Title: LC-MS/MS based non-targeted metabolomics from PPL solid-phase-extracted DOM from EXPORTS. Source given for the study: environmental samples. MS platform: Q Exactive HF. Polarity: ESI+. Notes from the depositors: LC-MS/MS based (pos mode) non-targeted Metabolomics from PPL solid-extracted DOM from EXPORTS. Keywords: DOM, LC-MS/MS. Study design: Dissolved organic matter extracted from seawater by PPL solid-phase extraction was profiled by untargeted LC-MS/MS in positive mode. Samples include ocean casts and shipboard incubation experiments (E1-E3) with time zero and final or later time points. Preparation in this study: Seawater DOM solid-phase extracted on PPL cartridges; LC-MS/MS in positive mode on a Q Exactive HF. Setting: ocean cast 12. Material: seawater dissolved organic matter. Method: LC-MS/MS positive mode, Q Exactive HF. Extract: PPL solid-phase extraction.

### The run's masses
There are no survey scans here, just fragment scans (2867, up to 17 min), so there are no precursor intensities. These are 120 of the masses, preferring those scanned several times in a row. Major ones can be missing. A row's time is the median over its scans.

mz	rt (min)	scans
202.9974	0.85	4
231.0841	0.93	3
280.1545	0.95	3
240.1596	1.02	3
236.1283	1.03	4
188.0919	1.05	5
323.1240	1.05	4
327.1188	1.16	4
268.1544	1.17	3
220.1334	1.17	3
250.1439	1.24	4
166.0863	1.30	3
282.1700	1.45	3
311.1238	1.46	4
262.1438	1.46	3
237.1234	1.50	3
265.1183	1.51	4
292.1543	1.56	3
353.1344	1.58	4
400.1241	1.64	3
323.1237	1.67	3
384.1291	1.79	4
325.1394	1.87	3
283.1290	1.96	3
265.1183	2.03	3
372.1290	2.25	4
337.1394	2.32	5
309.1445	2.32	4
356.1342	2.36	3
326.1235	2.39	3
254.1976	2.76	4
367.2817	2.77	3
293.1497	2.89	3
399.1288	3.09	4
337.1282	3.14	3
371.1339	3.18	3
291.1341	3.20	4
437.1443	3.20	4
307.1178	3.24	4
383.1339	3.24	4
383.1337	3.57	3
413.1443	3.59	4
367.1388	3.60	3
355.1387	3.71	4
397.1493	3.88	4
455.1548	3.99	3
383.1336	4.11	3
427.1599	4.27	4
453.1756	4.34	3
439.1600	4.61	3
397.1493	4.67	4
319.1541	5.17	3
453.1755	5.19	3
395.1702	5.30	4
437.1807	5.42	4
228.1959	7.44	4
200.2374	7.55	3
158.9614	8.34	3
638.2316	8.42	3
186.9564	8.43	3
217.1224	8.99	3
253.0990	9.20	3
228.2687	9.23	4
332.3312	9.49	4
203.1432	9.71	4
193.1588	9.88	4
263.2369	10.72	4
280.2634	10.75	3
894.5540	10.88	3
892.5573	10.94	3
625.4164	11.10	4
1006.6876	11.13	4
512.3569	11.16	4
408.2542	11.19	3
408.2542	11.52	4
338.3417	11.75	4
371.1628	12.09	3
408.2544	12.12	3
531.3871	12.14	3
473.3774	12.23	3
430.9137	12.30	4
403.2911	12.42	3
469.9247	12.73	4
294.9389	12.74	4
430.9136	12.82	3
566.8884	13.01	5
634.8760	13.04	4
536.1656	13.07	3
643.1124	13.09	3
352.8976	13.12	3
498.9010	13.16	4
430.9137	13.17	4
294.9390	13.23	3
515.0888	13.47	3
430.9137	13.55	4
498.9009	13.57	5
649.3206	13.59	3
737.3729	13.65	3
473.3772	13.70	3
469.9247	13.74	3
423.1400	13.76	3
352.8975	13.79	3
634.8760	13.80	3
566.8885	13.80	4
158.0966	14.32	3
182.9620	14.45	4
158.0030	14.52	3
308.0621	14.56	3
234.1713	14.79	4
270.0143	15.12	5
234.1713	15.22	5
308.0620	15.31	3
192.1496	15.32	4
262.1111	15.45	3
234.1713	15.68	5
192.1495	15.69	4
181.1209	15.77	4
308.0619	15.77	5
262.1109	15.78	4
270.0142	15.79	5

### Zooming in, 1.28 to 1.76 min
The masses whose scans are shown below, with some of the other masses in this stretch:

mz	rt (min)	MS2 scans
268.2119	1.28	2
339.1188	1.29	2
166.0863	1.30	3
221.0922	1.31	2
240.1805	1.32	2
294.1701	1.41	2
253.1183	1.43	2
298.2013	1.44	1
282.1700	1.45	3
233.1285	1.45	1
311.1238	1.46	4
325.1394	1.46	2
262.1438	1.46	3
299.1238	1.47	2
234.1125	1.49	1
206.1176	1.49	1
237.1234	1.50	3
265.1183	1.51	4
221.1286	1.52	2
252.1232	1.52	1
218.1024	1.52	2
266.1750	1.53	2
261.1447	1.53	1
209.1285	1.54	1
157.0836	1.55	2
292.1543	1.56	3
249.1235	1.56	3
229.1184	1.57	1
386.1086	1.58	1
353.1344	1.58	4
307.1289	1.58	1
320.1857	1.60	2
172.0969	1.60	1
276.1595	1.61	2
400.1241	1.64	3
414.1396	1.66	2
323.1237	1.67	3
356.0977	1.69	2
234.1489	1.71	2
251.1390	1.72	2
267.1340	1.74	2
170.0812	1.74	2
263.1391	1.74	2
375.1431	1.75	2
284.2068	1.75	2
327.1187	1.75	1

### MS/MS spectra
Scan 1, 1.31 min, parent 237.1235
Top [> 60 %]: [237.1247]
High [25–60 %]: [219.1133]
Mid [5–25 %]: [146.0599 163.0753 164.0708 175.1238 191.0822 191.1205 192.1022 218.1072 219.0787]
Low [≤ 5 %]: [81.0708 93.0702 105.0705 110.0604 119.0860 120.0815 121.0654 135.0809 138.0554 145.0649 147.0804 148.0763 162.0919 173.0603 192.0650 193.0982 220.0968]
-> Composition C12H17N2O3+; not identified further.
Peak formulas, by exact mass: 237.1247: precursor | 220.0968: C12H14NO3+ loss of NH3 | 219.1133: C12H15N2O2+ loss of H2O | 193.0982: C10H13N2O2+ loss of C2H4O | 192.1022: C11H14NO2+ loss of CH3NO | 191.0822: C10H11N2O2+ loss of C2H6O | 175.1238: C11H15N2+ loss of CH2O3 | 173.0603: C11H9O2+ | 164.0708: C9H10NO2+ loss of C3H7NO | 163.0753: C10H11O2+ loss of C2H6N2O | 162.0919: C10H12NO+ loss of C2H5NO2 | 148.0763: C9H10NO+ loss of C3H7NO2 | 147.0804: C10H11O+ loss of C2H6N2O2 | 146.0599: C9H8NO+ loss of C3H9NO2 | 145.0649: C10H9O+ loss of C2H8N2O2 | 138.0554: C7H8NO2+ loss of C5H9NO | 135.0809: C9H11O+ | 121.0654: C8H9O+ | 120.0815: C8H10N+ | 119.0860: C9H11+ | 110.0604: C6H8NO+ | 105.0705: C8H9+ | 93.0702: C7H9+ | 81.0708: C6H9+

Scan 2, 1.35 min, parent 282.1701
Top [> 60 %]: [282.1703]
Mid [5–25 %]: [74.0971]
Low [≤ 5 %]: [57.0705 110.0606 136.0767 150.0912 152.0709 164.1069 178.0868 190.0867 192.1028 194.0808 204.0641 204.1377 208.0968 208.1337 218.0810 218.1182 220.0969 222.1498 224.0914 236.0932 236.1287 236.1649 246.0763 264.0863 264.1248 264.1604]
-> Composition C15H24NO4+; not identified further.
Peak formulas, by exact mass: 282.1703: precursor | 264.1604: C15H22NO3+ loss of H2O | 236.1649: C14H22NO2+ loss of CH2O2 | 236.1287: C13H18NO3+ loss of C2H6O | 222.1498: C13H20NO2+ loss of C2H4O2 | 220.0969: C12H14NO3+ | 218.1182: C13H16NO2+ | 208.1337: C12H18NO2+ loss of C3H6O2 | 208.0968: C11H14NO3+ loss of C4H10O | 194.0808: C10H12NO3+ loss of C5H12O | 192.1028: C11H14NO2+ loss of C4H10O2 | 178.0868: C10H12NO2+ | 164.1069: C10H14NO+ | 152.0709: C8H10NO2+ | 150.0912: C9H12NO+ | 136.0767: C8H10NO+ | 110.0606: C6H8NO+ | 74.0971: C4H12N+ | 57.0705: C4H9+

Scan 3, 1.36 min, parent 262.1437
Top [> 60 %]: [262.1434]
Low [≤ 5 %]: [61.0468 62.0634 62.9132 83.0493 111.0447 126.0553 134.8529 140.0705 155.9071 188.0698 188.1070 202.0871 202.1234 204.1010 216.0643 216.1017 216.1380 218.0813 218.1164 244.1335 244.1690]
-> Composition C15H20NO3+; not identified further.
Peak formulas, by exact mass: 262.1434: precursor | 244.1335: C15H18NO2+ loss of H2O | 218.0813: C12H12NO3+ loss of C3H8 | 216.1017: C13H14NO2+ loss of C2H6O | 202.1234: C13H16NO+ loss of C2H4O2 | 202.0871: C12H12NO2+ loss of C3H8O | 188.1070: C12H14NO+ loss of C3H6O2 | 140.0705: C7H10NO2+ | 126.0553: C6H8NO2+ | 111.0447: C6H7O2+ | 83.0493: C5H7O+

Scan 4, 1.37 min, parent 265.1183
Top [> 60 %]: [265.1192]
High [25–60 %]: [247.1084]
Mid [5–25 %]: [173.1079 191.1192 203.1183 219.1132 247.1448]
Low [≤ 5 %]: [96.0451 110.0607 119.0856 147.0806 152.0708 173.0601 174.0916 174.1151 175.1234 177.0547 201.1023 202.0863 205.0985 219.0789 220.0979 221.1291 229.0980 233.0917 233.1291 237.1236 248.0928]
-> Composition C13H17N2O4+; not identified further.
Peak formulas, by exact mass: 265.1192: precursor | 248.0928: C13H14NO4+ loss of NH3 | 247.1084: C13H15N2O3+ loss of H2O | 237.1236: C12H17N2O3+ loss of CO | 229.0980: C13H13N2O2+ loss of 2 H2O | 221.1291: C12H17N2O2+ loss of CO2 | 220.0979: C12H14NO3+ loss of CH3NO | 219.1132: C12H15N2O2+ loss of CH2O2 | 205.0985: C11H13N2O2+ loss of C2H4O2 | 203.1183: C12H15N2O+ loss of CH2O3 | 202.0863: C12H12NO2+ loss of CH5NO2 | 201.1023: C12H13N2O+ loss of CH2O2 + H2O | 191.1192: C11H15N2O+ loss of C2H2O3 | 177.0547: C10H9O3+ loss of C3H8N2O | 175.1234: C11H15N2+ loss of C2H2O4 | 174.1151: C11H14N2+• | 174.0916: C11H12NO+ loss of C2H5NO3 | 173.1079: C11H13N2+ loss of C2H4O4 | 173.0601: C11H9O2+ loss of C2H8N2O2 | 152.0708: C8H10NO2+ | 147.0806: C10H11O+ | 119.0856: C9H11+ | 110.0607: C6H8NO+ | 96.0451: C5H6NO+

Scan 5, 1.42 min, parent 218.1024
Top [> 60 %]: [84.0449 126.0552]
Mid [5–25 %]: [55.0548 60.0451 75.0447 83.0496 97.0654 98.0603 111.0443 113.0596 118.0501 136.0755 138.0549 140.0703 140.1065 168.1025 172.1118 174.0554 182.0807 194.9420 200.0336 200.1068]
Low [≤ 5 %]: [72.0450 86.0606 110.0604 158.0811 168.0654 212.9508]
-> Composition C9H16NO5+; not identified further.
Peak formulas, by exact mass: 168.0654: C8H10NO3+ | 158.0811: C7H12NO3+ loss of C2H4O2 | 140.1065: C8H14NO+ loss of CH2O4 | 140.0703: C7H10NO2+ loss of C2H6O3 | 138.0549: C7H8NO2+ | 136.0755: C8H10NO+ | 126.0552: C6H8NO2+ loss of C3H8O3 | 118.0501: C4H8NO3+ | 113.0596: C6H9O2+ | 111.0443: C6H7O2+ | 110.0604: C6H8NO+ | 98.0603: C5H8NO+ | 97.0654: C6H9O+ | 86.0606: C4H8NO+ | 84.0449: C4H6NO+ | 83.0496: C5H7O+ | 75.0447: C3H7O2+ | 72.0450: C3H6NO+ | 60.0451: C2H6NO+ | 55.0548: C4H7+
Possible structures for C9H17NO6 [M+H-H2O]+ (probability): 16% COCC1OC(O)C(NC(C)=O)C(O)C1O | 5% COC1C(CO)OC(O)C(NC(C)=O)C1O | 3% COC1C(O)C(CO)OC(O)C1NC(C)=O | 76% not listed

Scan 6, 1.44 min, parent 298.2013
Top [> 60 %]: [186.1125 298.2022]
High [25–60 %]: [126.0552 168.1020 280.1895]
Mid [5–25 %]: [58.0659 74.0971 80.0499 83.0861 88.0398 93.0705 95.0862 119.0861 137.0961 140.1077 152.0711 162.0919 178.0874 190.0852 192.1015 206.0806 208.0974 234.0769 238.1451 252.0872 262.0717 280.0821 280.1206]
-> Composition C16H28NO4+; not identified further.
Peak formulas, by exact mass: 298.2022: precursor | 238.1451: C13H20NO3+ loss of C3H8O | 186.1125: C9H16NO3+ | 168.1020: C9H14NO2+ | 162.0919: C10H12NO+ | 152.0711: C8H10NO2+ | 140.1077: C8H14NO+ | 137.0961: C9H13O+ | 126.0552: C6H8NO2+ | 119.0861: C9H11+ | 95.0862: C7H11+ | 93.0705: C7H9+ | 88.0398: C3H6NO2+ | 83.0861: C6H11+ | 80.0499: C5H6N+ | 74.0971: C4H12N+ | 58.0659: C3H8N+

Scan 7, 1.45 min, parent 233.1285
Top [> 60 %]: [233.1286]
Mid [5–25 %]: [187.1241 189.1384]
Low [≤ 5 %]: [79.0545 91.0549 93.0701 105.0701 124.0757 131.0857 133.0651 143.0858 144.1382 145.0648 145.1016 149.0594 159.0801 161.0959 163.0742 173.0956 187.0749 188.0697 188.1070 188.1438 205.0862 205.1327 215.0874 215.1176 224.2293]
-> Composition C13H17N2O2+; not identified further.
Peak formulas, by exact mass: 233.1286: precursor | 215.1176: C13H15N2O+ loss of H2O | 189.1384: C12H17N2+ loss of CO2 | 188.1070: C12H14NO+ loss of CH3NO | 187.1241: C12H15N2+ loss of CH2O2 | 161.0959: C11H13O+ loss of C2H4N2O | 159.0801: C11H11O+ loss of C2H6N2O | 149.0594: C9H9O2+ loss of C4H8N2 | 145.1016: C11H13+ loss of C2H4N2O2 | 145.0648: C10H9O+ loss of C3H8N2O | 143.0858: C11H11+ loss of C2H6N2O2 | 133.0651: C9H9O+ | 131.0857: C10H11+ | 124.0757: C7H10NO+ | 105.0701: C8H9+ | 93.0701: C7H9+ | 91.0549: C7H7+ | 79.0545: C6H7+
Possible structures for C13H16N2O2 [M+H]+ (probability): 13% Pirmagrel, O=C(O)CCCCCc1cccc2cncn12 | 87% not listed

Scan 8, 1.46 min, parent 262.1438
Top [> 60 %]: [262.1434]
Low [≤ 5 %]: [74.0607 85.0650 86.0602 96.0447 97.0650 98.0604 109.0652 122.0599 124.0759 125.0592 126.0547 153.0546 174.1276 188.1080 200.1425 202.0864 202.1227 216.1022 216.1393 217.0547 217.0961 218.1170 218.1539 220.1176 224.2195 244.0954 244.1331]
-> Composition C15H20NO3+; not identified further.
Peak formulas, by exact mass: 262.1434: precursor | 244.1331: C15H18NO2+ loss of H2O | 218.1539: C14H20NO+ loss of CO2 | 216.1393: C14H18NO+ loss of CH2O2 | 216.1022: C13H14NO2+ loss of C2H6O | 202.1227: C13H16NO+ loss of C2H4O2 | 202.0864: C12H12NO2+ loss of C3H8O | 188.1080: C12H14NO+ loss of C3H6O2 | 174.1276: C12H16N+ loss of C3H4O3 | 153.0546: C8H9O3+ | 126.0547: C6H8NO2+ | 125.0592: C7H9O2+ | 124.0759: C7H10NO+ | 122.0599: C7H8NO+ | 109.0652: C7H9O+ | 98.0604: C5H8NO+ | 97.0650: C6H9O+ | 96.0447: C5H6NO+ | 86.0602: C4H8NO+ | 85.0650: C5H9O+ | 74.0607: C3H8NO+
Possible structures for C15H19NO3 [M+H]+ (probability): 20% CC1=C2C3OC(=O)C(C)C3CCC2(C)C=CC1=NO | 4% CN1CCCc2c1ccc(C1(CC(=O)O)CC1)c2O | 76% not listed

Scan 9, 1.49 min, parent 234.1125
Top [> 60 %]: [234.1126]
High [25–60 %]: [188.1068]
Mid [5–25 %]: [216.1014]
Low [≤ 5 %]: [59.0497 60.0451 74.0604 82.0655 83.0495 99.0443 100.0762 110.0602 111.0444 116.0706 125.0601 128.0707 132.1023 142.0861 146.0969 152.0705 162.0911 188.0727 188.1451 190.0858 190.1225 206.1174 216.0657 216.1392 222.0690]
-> Composition C13H16NO3+; not identified further.
Peak formulas, by exact mass: 234.1126: precursor | 206.1174: C12H16NO2+ loss of CO | 190.1225: C12H16NO+ loss of CO2 | 188.1068: C12H14NO+ loss of CH2O2 | 162.0911: C10H12NO+ loss of C3H4O2 | 152.0705: C8H10NO2+ loss of C5H6O | 146.0969: C10H12N+ loss of C3H4O3 | 142.0861: C7H12NO2+ loss of C6H4O | 128.0707: C6H10NO2+ | 125.0601: C7H9O2+ | 116.0706: C5H10NO2+ | 111.0444: C6H7O2+ | 110.0602: C6H8NO+ | 100.0762: C5H10NO+ | 99.0443: C5H7O2+ | 83.0495: C5H7O+ | 82.0655: C5H8N+ | 74.0604: C3H8NO+ | 60.0451: C2H6NO+ | 59.0497: C3H7O+

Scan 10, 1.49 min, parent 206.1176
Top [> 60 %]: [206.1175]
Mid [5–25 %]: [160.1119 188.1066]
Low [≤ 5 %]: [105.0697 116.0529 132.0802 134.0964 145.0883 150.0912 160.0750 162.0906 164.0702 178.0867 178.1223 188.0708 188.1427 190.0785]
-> Composition C12H16NO2+; not identified further.
Peak formulas, by exact mass: 206.1175: precursor | 188.1066: C12H14NO+ loss of H2O | 178.1223: C11H16NO+ loss of CO | 178.0867: C10H12NO2+ loss of C2H4 | 164.0702: C9H10NO2+ loss of C3H6 | 160.1119: C11H14N+ loss of CH2O2 | 150.0912: C9H12NO+ loss of C3H4O | 145.0883: C10H11N+• | 134.0964: C9H12N+ loss of C3H4O2 | 132.0802: C9H10N+ loss of C3H6O2 | 105.0697: C8H9+

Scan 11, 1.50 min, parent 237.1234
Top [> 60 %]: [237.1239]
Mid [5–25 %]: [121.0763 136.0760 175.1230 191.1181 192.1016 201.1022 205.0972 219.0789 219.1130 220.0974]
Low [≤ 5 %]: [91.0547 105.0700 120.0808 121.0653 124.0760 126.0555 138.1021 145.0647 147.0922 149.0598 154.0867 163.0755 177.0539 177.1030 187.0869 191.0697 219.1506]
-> Composition C12H17N2O3+; not identified further.
Peak formulas, by exact mass: 237.1239: precursor | 220.0974: C12H14NO3+ loss of NH3 | 219.1130: C12H15N2O2+ loss of H2O | 205.0972: C11H13N2O2+ loss of CH4O | 201.1022: C12H13N2O+ loss of 2 H2O | 192.1016: C11H14NO2+ loss of CH3NO | 191.1181: C11H15N2O+ loss of CH2O2 | 187.0869: C11H11N2O+ | 177.1030: C10H13N2O+ loss of C2H4O2 | 175.1230: C11H15N2+ loss of CH2O3 | 163.0755: C10H11O2+ loss of C2H6N2O | 154.0867: C8H12NO2+ loss of C4H5NO | 149.0598: C9H9O2+ loss of C3H8N2O | 147.0922: C9H11N2+ loss of C3H6O3 | 145.0647: C10H9O+ loss of C2H8N2O2 | 136.0760: C8H10NO+ | 126.0555: C6H8NO2+ | 124.0760: C7H10NO+ | 121.0763: C7H9N2+ | 121.0653: C8H9O+ | 120.0808: C8H10N+ | 105.0700: C8H9+ | 91.0547: C7H7+

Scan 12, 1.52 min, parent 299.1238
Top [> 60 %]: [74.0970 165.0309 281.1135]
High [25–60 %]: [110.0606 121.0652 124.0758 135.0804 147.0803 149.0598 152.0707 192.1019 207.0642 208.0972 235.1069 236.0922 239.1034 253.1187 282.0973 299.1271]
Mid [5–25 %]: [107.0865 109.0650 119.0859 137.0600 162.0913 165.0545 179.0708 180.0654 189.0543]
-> Composition C13H19N2O6+; not identified further.
Peak formulas, by exact mass: 299.1271: precursor | 282.0973: C13H16NO6+ loss of NH3 | 281.1135: C13H17N2O5+ loss of H2O | 253.1187: C12H17N2O4+ loss of CH2O2 | 239.1034: C11H15N2O4+ loss of C2H4O2 | 236.0922: C12H14NO4+ loss of CH5NO2 | 208.0972: C11H14NO3+ loss of C2H5NO3 | 192.1019: C11H14NO2+ | 189.0543: C11H9O3+ | 180.0654: C9H10NO3+ | 179.0708: C10H11O3+ | 165.0545: C9H9O3+ | 165.0309: C7H5N2O3+ | 162.0913: C10H12NO+ | 152.0707: C8H10NO2+ | 149.0598: C9H9O2+ | 147.0803: C10H11O+ | 137.0600: C8H9O2+ | 135.0804: C9H11O+ | 124.0758: C7H10NO+ | 121.0652: C8H9O+ | 119.0859: C9H11+ | 110.0606: C6H8NO+ | 109.0650: C7H9O+ | 107.0865: C8H11+ | 74.0970: C4H12N+
Possible structures for C13H18N2O6 [M+H]+ (probability): 19% CC(O)C(NC(=O)C(N)Cc1ccc(O)c(O)c1)C(=O)O | 81% not listed

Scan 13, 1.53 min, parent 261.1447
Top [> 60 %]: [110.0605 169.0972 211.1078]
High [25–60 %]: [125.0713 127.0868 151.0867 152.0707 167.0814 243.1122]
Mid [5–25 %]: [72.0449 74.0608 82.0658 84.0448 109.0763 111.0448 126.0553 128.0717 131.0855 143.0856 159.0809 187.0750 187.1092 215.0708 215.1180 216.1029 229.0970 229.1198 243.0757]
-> Ion C11H21N2O5+, likely [M+H]+ of C11H20N2O5; structure open. Class: Organooxygen compounds.
Peak formulas, by exact mass: 229.1198: C10H17N2O4+ loss of CH4O | 211.1078: C10H15N2O3+ | 187.1092: C8H15N2O3+ loss of C3H6O2 | 169.0972: C8H13N2O2+ loss of C3H8O3 | 167.0814: C8H11N2O2+ | 152.0707: C8H10NO2+ | 151.0867: C8H11N2O+ | 131.0855: C10H11+ | 128.0717: C6H10NO2+ | 127.0868: C6H11N2O+ | 126.0553: C6H8NO2+ | 125.0713: C6H9N2O+ | 111.0448: C6H7O2+ | 110.0605: C6H8NO+ | 109.0763: C6H9N2+ | 84.0448: C4H6NO+ | 82.0658: C5H8N+ | 74.0608: C3H8NO+ | 72.0449: C3H6NO+

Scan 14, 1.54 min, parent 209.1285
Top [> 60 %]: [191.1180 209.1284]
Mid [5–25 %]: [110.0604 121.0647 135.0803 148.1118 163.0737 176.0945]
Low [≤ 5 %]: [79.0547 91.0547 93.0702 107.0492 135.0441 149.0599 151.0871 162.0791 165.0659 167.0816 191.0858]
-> Composition C11H17N2O2+; not identified further.
Peak formulas, by exact mass: 209.1284: precursor | 191.1180: C11H15N2O+ loss of H2O | 167.0816: C8H11N2O2+ loss of C3H6 | 151.0871: C8H11N2O+ loss of C3H6O | 149.0599: C9H9O2+ loss of C2H8N2 | 148.1118: C10H14N+ loss of CH3NO2 | 135.0803: C9H11O+ loss of C2H6N2O | 121.0647: C8H9O+ loss of C3H8N2O | 110.0604: C6H8NO+ loss of C5H9NO | 93.0702: C7H9+

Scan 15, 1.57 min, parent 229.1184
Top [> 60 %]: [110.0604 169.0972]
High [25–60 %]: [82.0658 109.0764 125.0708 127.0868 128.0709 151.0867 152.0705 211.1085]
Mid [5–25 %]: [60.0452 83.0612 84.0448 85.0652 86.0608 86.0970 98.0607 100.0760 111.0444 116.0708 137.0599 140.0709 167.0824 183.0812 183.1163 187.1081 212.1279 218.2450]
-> Composition C10H17N2O4+; not identified further.
Peak formulas, by exact mass: 211.1085: C10H15N2O3+ loss of H2O | 187.1081: C8H15N2O3+ loss of C2H2O | 169.0972: C8H13N2O2+ loss of C2H4O2 | 167.0824: C8H11N2O2+ loss of C2H6O2 | 152.0705: C8H10NO2+ loss of C2H7NO2 | 151.0867: C8H11N2O+ loss of C2H6O3 | 140.0709: C7H10NO2+ loss of C3H7NO2 | 137.0599: C8H9O2+ loss of C2H8N2O2 | 128.0709: C6H10NO2+ | 127.0868: C6H11N2O+ | 125.0708: C6H9N2O+ | 116.0708: C5H10NO2+ | 111.0444: C6H7O2+ | 110.0604: C6H8NO+ | 109.0764: C6H9N2+ | 100.0760: C5H10NO+ | 98.0607: C5H8NO+ | 86.0970: C5H12N+ | 86.0608: C4H8NO+ | 85.0652: C5H9O+ | 84.0448: C4H6NO+ | 83.0612: C4H7N2+ | 82.0658: C5H8N+ | 60.0452: C2H6NO+
Possible structures for C10H18N2O5 [M+H-H2O]+ (probability): 5% CC(=O)NC1C(O)OC(C)C(O)C1NC(C)=O | 5% 2,4-diacetamido-2,4,6-trideoxy-altrose, CC(=O)NC1C(C)OC(O)C(NC(C)=O)C1O | 90% not listed

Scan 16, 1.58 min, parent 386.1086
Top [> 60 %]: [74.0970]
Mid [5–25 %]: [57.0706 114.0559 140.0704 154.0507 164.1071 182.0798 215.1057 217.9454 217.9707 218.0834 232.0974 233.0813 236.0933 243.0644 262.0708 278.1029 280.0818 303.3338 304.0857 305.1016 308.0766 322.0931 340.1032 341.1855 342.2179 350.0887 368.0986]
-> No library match. Tentative formulas, best first: C16H20NO10+, score 0.94. If right, neutral C16H19NO10, [M+H]+. Assuming C16H20NO10+: fragments: 368.0986 C16H18NO9+, 350.0887 C16H16NO8+, 340.1032 C15H18NO8+, 322.0931 C15H16NO7+, 308.0766 C14H14NO7+, 280.0818 C13H14NO6+, 278.1029 C14H16NO5+, 236.0933 C12H14NO4+, 233.0813 C13H13O4+, 232.0974 C13H14NO3+, 164.1071 C10H14NO+, 154.0507 C7H8NO3+, 140.0704 C7H10NO2+, 114.0559 C5H8NO2+, 74.0970 C4H12N+, 57.0706 C4H9+. Losses from the precursor: H2O to 368.0986, CH2O2 + H2O to 322.0931.

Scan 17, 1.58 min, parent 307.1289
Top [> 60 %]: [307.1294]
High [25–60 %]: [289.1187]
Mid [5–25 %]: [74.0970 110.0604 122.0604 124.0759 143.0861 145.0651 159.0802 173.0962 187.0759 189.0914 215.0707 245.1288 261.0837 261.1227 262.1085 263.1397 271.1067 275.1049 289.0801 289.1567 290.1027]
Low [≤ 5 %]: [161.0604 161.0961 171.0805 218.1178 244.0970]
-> Composition C15H19N2O5+; not identified further.
Peak formulas, by exact mass: 307.1294: precursor | 290.1027: C15H16NO5+ loss of NH3 | 289.1187: C15H17N2O4+ loss of H2O | 263.1397: C14H19N2O3+ loss of CO2 | 262.1085: C14H16NO4+ loss of CH3NO | 245.1288: C14H17N2O2+ loss of CH2O3 | 244.0970: C14H14NO3+ loss of CH5NO2 | 218.1178: C13H16NO2+ loss of C2H3NO3 | 215.0707: C13H11O3+ loss of C2H8N2O2 | 189.0914: C12H13O2+ | 187.0759: C12H11O2+ | 173.0962: C12H13O+ | 171.0805: C12H11O+ | 161.0961: C11H13O+ | 161.0604: C10H9O2+ | 159.0802: C11H11O+ | 145.0651: C10H9O+ | 143.0861: C11H11+ | 124.0759: C7H10NO+ | 122.0604: C7H8NO+ | 110.0604: C6H8NO+ | 74.0970: C4H12N+

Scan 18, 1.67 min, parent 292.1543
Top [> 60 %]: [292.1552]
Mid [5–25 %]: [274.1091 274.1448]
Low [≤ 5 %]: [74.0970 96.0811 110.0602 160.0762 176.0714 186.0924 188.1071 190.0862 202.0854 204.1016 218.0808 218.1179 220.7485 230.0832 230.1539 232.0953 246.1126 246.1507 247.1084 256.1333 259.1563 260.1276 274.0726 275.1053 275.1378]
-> Composition C16H22NO4+; not identified further.
Peak formulas, by exact mass: 292.1552: precursor | 274.1448: C16H20NO3+ loss of H2O | 256.1333: C16H18NO2+ loss of 2 H2O | 246.1126: C14H16NO3+ loss of C2H6O | 230.1539: C15H20NO+ loss of CH2O3 | 218.1179: C13H16NO2+ loss of C3H6O2 | 204.1016: C12H14NO2+ loss of C4H8O2 | 190.0862: C11H12NO2+ | 188.1071: C12H14NO+ | 186.0924: C12H12NO+ | 176.0714: C10H10NO2+ | 160.0762: C10H10NO+ | 110.0602: C6H8NO+ | 96.0811: C6H10N+ | 74.0970: C4H12N+

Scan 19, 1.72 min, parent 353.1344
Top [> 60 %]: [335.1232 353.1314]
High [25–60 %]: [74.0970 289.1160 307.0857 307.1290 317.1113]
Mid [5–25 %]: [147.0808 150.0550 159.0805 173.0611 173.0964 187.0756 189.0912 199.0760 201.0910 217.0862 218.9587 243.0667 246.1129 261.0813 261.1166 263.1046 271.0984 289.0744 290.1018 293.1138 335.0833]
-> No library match. No formula scored well. Losses from the precursor: CH2O2 to 307.1290, C2H4O2 to 293.1138, C8H13NO5 to 150.0550. By mass alone: 159.0805 C11H11O+, 150.0550 C8H8NO2+, 74.0970 C4H12N+.

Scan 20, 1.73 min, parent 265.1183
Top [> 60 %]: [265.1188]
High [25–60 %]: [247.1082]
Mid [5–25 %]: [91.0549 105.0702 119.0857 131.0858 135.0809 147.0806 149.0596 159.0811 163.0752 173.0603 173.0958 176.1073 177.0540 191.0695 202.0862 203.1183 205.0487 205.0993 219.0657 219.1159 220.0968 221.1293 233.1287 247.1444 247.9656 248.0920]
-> Composition C13H17N2O4+; not identified further.
Peak formulas, by exact mass: 265.1188: precursor | 248.0920: C13H14NO4+ loss of NH3 | 247.1082: C13H15N2O3+ loss of H2O | 221.1293: C12H17N2O2+ loss of CO2 | 220.0968: C12H14NO3+ loss of CH3NO | 219.0657: C12H11O4+ loss of CH6N2 | 203.1183: C12H15N2O+ loss of CH2O3 | 202.0862: C12H12NO2+ loss of CH5NO2 | 176.1073: C11H14NO+ loss of C2H3NO3 | 173.0958: C12H13O+ loss of CH4N2O3 | 173.0603: C11H9O2+ loss of C2H8N2O2 | 163.0752: C10H11O2+ | 159.0811: C11H11O+ | 149.0596: C9H9O2+ | 147.0806: C10H11O+ | 135.0809: C9H11O+ | 131.0858: C10H11+ | 119.0857: C9H11+ | 105.0702: C8H9+ | 91.0549: C7H7+

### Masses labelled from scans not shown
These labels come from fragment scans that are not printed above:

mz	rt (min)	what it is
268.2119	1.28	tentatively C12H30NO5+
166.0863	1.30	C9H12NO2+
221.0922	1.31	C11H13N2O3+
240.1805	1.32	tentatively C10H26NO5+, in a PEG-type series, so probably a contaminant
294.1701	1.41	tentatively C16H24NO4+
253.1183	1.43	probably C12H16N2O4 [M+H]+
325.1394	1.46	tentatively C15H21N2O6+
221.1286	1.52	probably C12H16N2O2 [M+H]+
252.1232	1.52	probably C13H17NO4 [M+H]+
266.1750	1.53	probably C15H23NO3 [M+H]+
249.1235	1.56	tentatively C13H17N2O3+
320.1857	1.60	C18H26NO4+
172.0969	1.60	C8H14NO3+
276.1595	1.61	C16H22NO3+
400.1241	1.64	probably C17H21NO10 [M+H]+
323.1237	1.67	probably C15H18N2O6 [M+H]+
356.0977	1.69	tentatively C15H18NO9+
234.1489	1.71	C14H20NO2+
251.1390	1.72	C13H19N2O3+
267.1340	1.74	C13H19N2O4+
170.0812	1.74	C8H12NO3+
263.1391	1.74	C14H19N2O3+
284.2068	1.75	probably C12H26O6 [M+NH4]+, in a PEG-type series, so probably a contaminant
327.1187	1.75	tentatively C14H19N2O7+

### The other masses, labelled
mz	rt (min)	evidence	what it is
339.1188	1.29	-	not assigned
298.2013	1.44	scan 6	C16H28NO4+
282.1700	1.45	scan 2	C15H24NO4+
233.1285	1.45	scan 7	C13H17N2O2+
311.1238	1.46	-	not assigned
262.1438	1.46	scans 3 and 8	C15H20NO3+
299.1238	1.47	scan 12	C13H19N2O6+
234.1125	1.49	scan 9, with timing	probably [M+H-H2O]+ of the molecule that gives 252.1232 (C13H17NO4)
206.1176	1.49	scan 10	C12H16NO2+
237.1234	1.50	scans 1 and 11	C12H17N2O3+
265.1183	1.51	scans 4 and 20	C13H17N2O4+
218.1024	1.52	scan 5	C9H16NO5+
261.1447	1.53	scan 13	probably C11H20N2O5 [M+H]+
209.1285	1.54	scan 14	C11H17N2O2+
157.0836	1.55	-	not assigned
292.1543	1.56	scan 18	C16H22NO4+
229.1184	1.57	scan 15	C10H17N2O4+
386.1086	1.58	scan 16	not assigned
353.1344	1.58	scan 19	not assigned
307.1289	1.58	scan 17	C15H19N2O5+
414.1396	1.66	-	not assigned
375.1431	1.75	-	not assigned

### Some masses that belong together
- At 1.52 min, 2 masses probably come from one molecule, C13H17NO4: 252.1232 [M+H]+ and 234.1125 [M+H-H2O]+.